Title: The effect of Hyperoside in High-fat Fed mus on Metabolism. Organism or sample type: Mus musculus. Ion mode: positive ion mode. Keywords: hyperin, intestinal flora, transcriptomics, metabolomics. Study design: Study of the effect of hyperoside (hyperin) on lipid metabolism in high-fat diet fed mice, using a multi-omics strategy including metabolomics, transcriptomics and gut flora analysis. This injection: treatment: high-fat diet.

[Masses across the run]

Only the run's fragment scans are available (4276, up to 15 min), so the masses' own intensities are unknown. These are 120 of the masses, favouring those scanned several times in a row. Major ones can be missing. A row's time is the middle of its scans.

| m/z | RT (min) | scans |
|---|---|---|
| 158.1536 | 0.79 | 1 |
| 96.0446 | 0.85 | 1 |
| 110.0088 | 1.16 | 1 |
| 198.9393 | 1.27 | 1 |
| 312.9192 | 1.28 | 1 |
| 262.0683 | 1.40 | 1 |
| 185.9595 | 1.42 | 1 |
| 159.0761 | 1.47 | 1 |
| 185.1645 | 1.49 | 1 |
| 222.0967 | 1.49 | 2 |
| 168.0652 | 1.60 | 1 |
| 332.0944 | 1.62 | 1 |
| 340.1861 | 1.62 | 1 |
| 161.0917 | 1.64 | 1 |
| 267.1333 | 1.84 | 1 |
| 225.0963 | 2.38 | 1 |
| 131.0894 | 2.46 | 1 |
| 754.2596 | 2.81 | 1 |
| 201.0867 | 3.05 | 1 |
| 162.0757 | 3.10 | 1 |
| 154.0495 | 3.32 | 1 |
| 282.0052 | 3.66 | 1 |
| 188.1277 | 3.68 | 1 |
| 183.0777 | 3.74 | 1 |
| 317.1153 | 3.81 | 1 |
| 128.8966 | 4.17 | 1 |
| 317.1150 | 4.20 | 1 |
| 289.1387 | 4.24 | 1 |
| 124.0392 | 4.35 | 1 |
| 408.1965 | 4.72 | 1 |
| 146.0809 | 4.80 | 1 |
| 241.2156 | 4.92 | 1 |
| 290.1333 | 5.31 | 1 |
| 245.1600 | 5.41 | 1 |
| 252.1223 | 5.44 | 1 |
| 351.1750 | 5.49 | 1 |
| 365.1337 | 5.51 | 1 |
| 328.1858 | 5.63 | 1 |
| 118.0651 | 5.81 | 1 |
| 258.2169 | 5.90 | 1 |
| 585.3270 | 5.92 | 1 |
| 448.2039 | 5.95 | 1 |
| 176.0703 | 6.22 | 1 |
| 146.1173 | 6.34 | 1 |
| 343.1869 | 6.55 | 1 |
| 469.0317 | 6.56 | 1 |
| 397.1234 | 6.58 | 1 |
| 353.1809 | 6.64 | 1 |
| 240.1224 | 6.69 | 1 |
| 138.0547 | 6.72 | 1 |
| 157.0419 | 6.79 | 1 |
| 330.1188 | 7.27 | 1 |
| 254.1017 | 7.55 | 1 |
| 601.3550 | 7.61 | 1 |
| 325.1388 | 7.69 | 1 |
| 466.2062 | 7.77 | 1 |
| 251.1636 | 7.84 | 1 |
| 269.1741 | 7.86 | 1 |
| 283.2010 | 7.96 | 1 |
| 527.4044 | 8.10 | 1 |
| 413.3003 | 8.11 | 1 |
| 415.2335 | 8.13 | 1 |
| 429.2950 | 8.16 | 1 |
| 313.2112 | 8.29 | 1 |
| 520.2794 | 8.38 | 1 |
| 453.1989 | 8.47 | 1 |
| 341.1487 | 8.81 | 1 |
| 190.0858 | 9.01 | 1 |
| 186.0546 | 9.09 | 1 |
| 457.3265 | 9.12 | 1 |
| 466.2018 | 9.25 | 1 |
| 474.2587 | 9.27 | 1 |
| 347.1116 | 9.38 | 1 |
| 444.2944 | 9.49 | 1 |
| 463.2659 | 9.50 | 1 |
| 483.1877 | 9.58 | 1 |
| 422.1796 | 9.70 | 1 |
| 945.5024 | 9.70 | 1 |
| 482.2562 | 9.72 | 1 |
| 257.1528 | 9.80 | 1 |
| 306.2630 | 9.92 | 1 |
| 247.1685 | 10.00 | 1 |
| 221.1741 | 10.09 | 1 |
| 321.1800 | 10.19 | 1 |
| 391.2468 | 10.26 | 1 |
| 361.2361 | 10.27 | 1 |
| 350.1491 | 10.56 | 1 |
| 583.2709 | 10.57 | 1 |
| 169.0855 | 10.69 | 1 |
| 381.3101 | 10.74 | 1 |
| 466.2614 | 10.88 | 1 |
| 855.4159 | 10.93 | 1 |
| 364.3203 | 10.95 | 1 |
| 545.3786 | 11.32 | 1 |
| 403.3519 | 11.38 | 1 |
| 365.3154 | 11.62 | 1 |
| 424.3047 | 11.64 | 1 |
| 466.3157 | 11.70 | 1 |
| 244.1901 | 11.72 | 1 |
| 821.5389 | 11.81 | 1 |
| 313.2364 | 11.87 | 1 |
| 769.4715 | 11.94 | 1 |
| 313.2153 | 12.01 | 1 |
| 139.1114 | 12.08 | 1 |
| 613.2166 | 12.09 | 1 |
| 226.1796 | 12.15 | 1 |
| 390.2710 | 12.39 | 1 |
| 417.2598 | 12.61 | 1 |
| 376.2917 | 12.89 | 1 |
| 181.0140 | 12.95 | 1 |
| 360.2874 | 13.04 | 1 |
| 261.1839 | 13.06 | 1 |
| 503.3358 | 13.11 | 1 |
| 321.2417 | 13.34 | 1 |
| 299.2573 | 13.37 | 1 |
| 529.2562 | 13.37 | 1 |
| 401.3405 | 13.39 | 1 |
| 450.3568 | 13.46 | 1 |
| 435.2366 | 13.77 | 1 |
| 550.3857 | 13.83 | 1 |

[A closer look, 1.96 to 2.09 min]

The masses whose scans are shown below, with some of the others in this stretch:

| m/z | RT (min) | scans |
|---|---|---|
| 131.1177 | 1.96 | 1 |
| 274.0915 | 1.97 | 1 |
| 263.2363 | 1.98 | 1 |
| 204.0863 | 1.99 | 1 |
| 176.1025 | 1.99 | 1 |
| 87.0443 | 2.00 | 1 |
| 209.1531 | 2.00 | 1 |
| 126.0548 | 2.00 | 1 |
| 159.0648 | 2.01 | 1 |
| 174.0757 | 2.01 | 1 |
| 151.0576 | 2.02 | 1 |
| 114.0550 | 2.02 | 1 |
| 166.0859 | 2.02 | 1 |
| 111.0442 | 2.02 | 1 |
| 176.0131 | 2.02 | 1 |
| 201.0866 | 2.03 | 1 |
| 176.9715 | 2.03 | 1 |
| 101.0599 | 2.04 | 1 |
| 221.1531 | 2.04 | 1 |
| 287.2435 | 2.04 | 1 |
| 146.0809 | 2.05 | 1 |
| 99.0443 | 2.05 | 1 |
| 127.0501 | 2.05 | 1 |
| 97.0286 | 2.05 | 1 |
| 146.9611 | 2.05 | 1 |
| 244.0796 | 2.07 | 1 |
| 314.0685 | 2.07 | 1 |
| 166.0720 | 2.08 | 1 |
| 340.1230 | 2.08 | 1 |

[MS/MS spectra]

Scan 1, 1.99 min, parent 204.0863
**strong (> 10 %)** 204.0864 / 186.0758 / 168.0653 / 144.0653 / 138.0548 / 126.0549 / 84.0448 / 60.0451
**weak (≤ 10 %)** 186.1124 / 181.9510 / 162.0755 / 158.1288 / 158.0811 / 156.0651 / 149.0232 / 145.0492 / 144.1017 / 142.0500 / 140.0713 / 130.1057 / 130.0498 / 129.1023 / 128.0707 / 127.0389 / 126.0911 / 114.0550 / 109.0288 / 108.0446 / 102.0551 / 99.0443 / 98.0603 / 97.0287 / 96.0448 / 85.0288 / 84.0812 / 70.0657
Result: Ion formula C8H14NO5+; adduct and structure open. Estimated probability 1.00.
Fragment ions: 60.0451: C2H6NO+ | 84.0448: C4H6NO+ | 84.0812: C5H10N+ | 96.0448: C5H6NO+ | 97.0287: C5H5O2+ | 98.0603: C5H8NO+ | 102.0551: C4H8NO2+ | 114.0550: C5H8NO2+ (C3H6O3 lost) | 126.0549: C6H8NO2+ (C2H6O3 lost) | 127.0389: C6H7O3+ (C2H7NO2 lost) | 130.0498: C5H8NO3+ (C3H6O2 lost) | 138.0548: C7H8NO2+ | 144.0653: C6H10NO3+ (C2H4O2 lost) | 162.0755: C6H12NO4+ (C2H2O lost) | 168.0653: C8H10NO3+ (2 H2O lost) | 186.0758: C8H12NO4+ (H2O lost) | 204.0864: precursor

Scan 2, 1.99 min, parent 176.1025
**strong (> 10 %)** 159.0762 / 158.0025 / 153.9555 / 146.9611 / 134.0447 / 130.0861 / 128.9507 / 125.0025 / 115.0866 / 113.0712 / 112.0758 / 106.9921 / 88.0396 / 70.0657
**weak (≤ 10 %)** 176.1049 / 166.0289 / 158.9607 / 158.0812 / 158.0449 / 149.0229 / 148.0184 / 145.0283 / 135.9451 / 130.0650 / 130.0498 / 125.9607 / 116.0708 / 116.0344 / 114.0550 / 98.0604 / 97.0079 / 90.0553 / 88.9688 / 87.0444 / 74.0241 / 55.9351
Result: Ion C6H14N3O3+, likely [M+H]+ of C6H13N3O3; structure open.

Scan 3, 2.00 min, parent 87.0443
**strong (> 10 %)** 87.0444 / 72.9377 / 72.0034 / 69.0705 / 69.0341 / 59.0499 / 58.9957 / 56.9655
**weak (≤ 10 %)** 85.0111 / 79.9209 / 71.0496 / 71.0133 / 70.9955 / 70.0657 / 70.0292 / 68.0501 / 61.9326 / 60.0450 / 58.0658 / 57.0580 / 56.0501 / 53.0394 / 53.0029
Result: Precursor loses H2O to 69.0341, CO to 59.0499. Small ions: 71.0496 C4H7O+.

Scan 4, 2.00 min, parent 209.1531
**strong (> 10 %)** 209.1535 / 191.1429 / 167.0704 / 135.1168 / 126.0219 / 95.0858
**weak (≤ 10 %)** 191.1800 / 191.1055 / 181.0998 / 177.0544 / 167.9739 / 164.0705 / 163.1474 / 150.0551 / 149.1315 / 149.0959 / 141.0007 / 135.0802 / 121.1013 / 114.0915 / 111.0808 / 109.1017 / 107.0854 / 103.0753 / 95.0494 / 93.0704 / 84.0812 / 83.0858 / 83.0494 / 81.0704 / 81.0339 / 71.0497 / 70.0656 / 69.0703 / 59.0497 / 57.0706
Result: Precursor loses H2O to 191.1429, CH2O2 to 163.1474, C2H4O2 to 149.1315. Small ions: 149.0959 C10H13O+, 135.1168 C10H15+, 135.0802 C9H11O+, 121.1013 C9H13+, 111.0808 C7H11O+, 109.1017 C8H13+, 107.0854 C8H11+, 103.0753 C5H11O2+, 95.0858 C7H11+, 95.0494 C6H7O+, 83.0858 C6H11+, 83.0494 C5H7O+, 81.0339 C5H5O+, 69.0703 C5H9+.

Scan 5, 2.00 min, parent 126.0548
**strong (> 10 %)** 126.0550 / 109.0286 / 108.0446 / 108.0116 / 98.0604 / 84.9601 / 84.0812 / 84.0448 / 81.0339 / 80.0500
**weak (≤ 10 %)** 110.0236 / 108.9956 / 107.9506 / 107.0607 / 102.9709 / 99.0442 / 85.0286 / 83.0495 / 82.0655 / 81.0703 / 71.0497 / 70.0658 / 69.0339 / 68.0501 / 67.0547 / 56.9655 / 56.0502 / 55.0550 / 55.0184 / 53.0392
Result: Ion formula C6H8NO2+; adduct and structure open. Possibly formed in the source. Estimated probability 1.00.
Fragment ions: 55.0550: C4H7+ (C2HNO2 lost) | 80.0500: C5H6N+ (CH2O2 lost) | 81.0339: C5H5O+ (CH3NO lost) | 84.0448: C4H6NO+ (C2H2O lost) | 98.0604: C5H8NO+ (CO lost) | 108.0446: C6H6NO+ (H2O lost) | 109.0286: C6H5O2+ (NH3 lost) | 126.0550: precursor

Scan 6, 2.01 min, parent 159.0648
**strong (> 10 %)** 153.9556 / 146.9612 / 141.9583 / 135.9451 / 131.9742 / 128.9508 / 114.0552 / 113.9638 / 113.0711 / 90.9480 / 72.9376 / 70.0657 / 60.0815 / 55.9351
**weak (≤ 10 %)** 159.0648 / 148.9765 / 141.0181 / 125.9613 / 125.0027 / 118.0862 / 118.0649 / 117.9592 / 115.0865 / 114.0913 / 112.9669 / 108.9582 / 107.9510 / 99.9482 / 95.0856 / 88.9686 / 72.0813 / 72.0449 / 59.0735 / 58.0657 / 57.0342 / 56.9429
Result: Small ions: 114.0552 C5H8NO2+, 113.0711 C5H9N2O+.

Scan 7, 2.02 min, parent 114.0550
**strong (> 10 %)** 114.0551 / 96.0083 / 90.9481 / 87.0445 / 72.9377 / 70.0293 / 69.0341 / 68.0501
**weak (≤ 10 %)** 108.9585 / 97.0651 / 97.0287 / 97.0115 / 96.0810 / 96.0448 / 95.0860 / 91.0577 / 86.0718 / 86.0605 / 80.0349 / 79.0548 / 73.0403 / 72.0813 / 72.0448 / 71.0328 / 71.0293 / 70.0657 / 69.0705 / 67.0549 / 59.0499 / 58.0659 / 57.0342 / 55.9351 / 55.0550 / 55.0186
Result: Tentative composition C5H8NO2+.

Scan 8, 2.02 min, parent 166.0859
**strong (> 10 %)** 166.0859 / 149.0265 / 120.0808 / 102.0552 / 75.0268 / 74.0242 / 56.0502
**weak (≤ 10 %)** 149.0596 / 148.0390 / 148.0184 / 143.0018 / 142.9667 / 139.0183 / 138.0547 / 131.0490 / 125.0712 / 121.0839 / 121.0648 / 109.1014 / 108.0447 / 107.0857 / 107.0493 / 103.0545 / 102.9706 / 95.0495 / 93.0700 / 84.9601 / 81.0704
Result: Tentative composition C9H12NO2+. This spectrum alone may not be enough to confirm it. Estimated probability 0.67.
Structure candidates for C9H11NO2 [M+H]+, most likely first: Phenylalanine, NC(Cc1ccccc1)C(=O)O 0.53 | none of these 0.47
Fragment ions: 56.0502: C3H6N+ | 74.0242: C2H4NO2+ (C7H8 lost) | 102.0552: C4H8NO2+ (C5H4 lost) | 108.0447: C6H6NO+ (C3H6O lost) | 120.0808: C8H10N+ (CH2O2 lost) | 138.0547: C7H8NO2+ (C2H4 lost) | 166.0859: precursor

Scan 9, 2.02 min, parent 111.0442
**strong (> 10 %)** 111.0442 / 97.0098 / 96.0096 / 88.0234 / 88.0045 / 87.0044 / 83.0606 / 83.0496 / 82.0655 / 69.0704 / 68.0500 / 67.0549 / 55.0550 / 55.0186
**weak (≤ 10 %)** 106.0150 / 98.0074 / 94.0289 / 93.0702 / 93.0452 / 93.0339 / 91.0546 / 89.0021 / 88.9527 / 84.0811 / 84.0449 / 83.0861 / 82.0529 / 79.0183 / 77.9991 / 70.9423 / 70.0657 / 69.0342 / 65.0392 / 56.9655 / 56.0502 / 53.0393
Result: Ion C6H7O2+, likely [M+H]+ of C6H6O2; structure open.

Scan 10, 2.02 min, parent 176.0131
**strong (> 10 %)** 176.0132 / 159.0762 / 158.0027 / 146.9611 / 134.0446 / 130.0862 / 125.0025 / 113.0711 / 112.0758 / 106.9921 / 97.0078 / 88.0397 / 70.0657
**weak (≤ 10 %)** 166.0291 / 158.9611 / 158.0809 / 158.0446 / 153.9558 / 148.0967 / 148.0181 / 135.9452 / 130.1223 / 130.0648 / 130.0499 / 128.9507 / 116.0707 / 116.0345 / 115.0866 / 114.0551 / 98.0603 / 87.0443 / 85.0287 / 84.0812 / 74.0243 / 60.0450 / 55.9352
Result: Precursor loses H2O to 158.0027. Small ions: 116.0345 C4H6NO3+, 88.0397 C3H6NO2+, 87.0443 C4H7O2+.

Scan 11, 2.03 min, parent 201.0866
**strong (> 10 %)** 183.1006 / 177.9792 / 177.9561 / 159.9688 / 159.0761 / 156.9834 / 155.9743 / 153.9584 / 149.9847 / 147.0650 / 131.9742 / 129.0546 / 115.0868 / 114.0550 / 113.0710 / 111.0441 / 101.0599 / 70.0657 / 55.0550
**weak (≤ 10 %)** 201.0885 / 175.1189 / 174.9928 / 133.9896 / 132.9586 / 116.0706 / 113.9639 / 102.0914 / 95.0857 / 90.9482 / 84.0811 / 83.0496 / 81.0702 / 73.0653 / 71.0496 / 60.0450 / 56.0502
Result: Tentative composition C8H13N2O4+. Estimated probability 0.71.
Fragment ions: 55.0550: C4H7+ | 56.0502: C3H6N+ | 60.0450: C2H6NO+ | 70.0657: C4H8N+ | 71.0496: C4H7O+ | 73.0653: C4H9O+ | 81.0702: C6H9+ | 83.0496: C5H7O+ | 84.0811: C5H10N+ | 95.0857: C7H11+ | 101.0599: C5H9O2+ | 102.0914: C5H12NO+ (C3HNO3 lost) | 111.0441: C6H7O2+ (C2H6N2O2 lost) | 113.0710: C5H9N2O+ (C3H4O3 lost) | 114.0550: C5H8NO2+ (C3H5NO2 lost) | 115.0868: C5H11N2O+ (C3H2O3 lost) | 116.0706: C5H10NO2+ (C3H3NO2 lost) | 129.0546: C6H9O3+ (C2H4N2O lost) | 147.0650: C6H11O4+ (C2H2N2 lost) | 159.0761: C6H11N2O3+ (C2H2O lost) | 201.0885: precursor

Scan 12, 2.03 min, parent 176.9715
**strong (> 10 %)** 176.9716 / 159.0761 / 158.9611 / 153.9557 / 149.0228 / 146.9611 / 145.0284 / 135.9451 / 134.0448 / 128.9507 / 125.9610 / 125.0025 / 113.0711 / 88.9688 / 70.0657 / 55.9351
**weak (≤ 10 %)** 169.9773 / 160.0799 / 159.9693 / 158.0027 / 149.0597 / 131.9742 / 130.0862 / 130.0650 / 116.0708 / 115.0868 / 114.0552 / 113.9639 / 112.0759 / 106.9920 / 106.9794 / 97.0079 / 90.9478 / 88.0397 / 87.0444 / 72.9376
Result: Precursor loses H2O to 158.9611, CH2O to 146.9611.

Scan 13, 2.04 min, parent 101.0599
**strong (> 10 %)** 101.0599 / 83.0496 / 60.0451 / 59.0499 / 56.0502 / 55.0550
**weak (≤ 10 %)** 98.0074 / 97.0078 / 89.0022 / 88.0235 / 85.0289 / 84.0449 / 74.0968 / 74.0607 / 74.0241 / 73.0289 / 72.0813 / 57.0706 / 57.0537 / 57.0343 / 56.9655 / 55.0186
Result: Ion C5H9O2+, likely [M+H]+ of C5H8O2; structure open. Estimated probability 0.95.
Structure candidates for C5H8O2 [M+H]+, most likely first: 5-valerolactone, O=C1CCCCO1 0.48 | 4-pentenoic acid, C=CCCC(=O)O 0.05 | Gamma-Valerolactone, CC1CCC(=O)O1 0.05 | Glutaraldehyde, O=CCCCC=O 0.03 | none of these 0.39
Fragment ions: 55.0550: C4H7+ (CH2O2 lost) | 57.0343: C3H5O+ (C2H4O lost) | 59.0499: C3H7O+ (C2H2O lost) | 83.0496: C5H7O+ (H2O lost) | 85.0289: C4H5O2+ (CH4 lost) | 101.0599: precursor

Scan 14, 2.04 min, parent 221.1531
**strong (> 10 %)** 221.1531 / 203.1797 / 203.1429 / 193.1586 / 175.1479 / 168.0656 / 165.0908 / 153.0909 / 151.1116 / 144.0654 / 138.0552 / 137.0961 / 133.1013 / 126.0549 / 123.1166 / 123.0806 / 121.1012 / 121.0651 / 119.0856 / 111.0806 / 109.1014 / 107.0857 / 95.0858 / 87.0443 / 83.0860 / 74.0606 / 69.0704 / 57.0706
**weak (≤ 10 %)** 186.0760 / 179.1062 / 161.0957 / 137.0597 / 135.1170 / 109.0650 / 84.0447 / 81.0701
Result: Ion formula C14H21O2+; adduct and structure open. Estimated probability 1.00.
Fragment ions: 57.0706: C4H9+ | 69.0704: C5H9+ | 81.0701: C6H9+ | 83.0860: C6H11+ | 87.0443: C4H7O2+ | 95.0858: C7H11+ | 107.0857: C8H11+ | 109.0650: C7H9O+ | 109.1014: C8H13+ | 111.0806: C7H11O+ | 119.0856: C9H11+ | 121.0651: C8H9O+ | 121.1012: C9H13+ | 123.0806: C8H11O+ (C6H10O lost) | 123.1166: C9H15+ (C5H6O2 lost) | 133.1013: C10H13+ (C4H8O2 lost) | 135.1170: C10H15+ (C4H6O2 lost) | 137.0597: C8H9O2+ (C6H12 lost) | 137.0961: C9H13O+ (C5H8O lost) | 151.1116: C10H15O+ (C4H6O lost) | 153.0909: C9H13O2+ (C5H8 lost) | 161.0957: C11H13O+ (C3H8O lost) | 165.0908: C10H13O2+ (C4H8 lost) | 175.1479: C13H19+ (CH2O2 lost) | 179.1062: C11H15O2+ (C3H6 lost) | 193.1586: C13H21O+ (CO lost) | 203.1429: C14H19O+ (H2O lost) | 221.1531: precursor

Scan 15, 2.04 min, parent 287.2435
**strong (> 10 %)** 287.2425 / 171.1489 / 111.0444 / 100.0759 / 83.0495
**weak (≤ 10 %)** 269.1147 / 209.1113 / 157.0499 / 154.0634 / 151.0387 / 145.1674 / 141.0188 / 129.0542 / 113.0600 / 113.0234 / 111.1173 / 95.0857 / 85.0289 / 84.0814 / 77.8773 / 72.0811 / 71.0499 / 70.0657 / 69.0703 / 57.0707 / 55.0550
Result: Tentative composition C14H31N4O2+. Estimated probability 0.84.
Structure candidates for C14H30N4O2 [M+H]+, most likely first: N1,N12-Diacetylspermine, CC(=O)NCCCNCCCCNCCCNC(C)=O 0.41 | none of these 0.59
Fragment ions: 83.0495: C5H7O+ | 85.0289: C4H5O2+ | 100.0759: C5H10NO+ | 111.0444: C6H7O2+ | 111.1173: C8H15+ | 113.0600: C6H9O2+ | 171.1489: C9H19N2O+ | 287.2425: precursor

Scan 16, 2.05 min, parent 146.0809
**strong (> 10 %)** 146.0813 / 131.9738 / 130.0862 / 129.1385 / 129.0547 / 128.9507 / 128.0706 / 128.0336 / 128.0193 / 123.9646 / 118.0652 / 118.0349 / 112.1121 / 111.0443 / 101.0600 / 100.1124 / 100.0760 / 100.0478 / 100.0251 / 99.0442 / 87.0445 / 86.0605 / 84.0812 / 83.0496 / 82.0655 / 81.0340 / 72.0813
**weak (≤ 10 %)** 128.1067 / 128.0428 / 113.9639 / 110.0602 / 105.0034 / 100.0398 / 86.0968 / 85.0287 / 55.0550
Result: Ion C6H12NO3+, likely [M+H]+ of C6H11NO3; structure open.

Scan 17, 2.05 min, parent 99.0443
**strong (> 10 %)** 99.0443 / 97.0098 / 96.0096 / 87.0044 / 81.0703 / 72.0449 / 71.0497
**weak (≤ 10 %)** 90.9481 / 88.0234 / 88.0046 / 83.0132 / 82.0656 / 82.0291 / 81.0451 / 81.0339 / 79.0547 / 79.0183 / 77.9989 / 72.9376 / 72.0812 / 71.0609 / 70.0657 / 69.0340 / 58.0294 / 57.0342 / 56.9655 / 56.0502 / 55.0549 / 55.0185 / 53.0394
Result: Tentative composition C5H7O2+. Some main peaks are unassigned, so the spectrum may be mixed.

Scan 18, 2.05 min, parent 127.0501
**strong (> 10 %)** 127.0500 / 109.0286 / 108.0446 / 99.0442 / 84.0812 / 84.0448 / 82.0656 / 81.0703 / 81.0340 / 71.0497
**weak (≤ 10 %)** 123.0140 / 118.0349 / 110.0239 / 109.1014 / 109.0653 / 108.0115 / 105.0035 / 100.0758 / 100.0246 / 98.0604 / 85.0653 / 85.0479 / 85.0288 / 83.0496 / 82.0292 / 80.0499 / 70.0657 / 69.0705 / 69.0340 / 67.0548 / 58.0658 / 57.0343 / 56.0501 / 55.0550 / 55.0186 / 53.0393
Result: Ion C5H7N2O2+, likely [M+H]+ of C5H6N2O2; structure open.

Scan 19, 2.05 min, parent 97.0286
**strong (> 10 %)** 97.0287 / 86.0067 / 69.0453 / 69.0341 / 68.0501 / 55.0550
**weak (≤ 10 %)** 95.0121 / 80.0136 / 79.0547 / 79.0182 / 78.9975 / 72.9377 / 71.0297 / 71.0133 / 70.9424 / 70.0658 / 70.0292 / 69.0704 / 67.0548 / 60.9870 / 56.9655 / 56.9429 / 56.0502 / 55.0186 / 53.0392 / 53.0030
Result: Precursor loses CO to 69.0341, C2H2O to 55.0186.

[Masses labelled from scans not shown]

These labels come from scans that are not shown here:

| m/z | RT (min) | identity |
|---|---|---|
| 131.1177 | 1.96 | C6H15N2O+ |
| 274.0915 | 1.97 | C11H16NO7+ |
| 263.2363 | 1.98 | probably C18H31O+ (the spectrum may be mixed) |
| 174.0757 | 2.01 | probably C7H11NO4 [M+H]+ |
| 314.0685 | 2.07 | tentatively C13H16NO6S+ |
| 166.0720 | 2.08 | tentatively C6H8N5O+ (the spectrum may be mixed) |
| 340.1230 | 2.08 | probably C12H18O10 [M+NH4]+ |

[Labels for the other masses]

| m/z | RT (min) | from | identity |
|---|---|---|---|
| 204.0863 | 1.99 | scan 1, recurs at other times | C8H14NO5+ (perhaps background, or a peak's tail) |
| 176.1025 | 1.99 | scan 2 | probably C6H13N3O3 [M+H]+ |
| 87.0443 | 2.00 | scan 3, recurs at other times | unknown (perhaps background, or a peak's tail) |
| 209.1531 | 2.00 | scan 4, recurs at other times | unknown (perhaps background, or a peak's tail) |
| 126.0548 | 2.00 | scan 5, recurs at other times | C6H8NO2+ (perhaps background, or a peak's tail) |
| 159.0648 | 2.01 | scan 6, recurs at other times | unknown (perhaps background, or a peak's tail) |
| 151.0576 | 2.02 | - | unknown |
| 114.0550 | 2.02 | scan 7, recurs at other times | tentatively C5H8NO2+ (perhaps background, or a peak's tail) |
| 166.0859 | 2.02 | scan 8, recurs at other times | tentatively C9H12NO2+ (perhaps background, or a peak's tail) |
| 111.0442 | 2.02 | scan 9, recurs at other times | probably C6H6O2 [M+H]+ (perhaps background, or a peak's tail) |
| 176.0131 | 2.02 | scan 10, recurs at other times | unknown (perhaps background, or a peak's tail) |
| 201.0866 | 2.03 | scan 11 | tentatively C8H13N2O4+ |
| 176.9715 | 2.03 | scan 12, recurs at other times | unknown (perhaps background, or a peak's tail) |
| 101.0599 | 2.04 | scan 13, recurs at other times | probably C5H8O2 [M+H]+ (perhaps background, or a peak's tail) |
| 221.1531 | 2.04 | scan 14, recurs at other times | C14H21O2+ (perhaps background, or a peak's tail) |
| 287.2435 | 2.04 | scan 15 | tentatively C14H31N4O2+ |
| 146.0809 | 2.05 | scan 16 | probably C6H11NO3 [M+H]+ |
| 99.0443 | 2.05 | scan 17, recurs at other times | tentatively C5H7O2+ (the spectrum may be mixed) (perhaps background, or a peak's tail) |
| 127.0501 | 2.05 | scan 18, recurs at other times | probably C5H6N2O2 [M+H]+ (perhaps background, or a peak's tail) |
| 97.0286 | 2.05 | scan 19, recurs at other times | unknown (perhaps background, or a peak's tail) |
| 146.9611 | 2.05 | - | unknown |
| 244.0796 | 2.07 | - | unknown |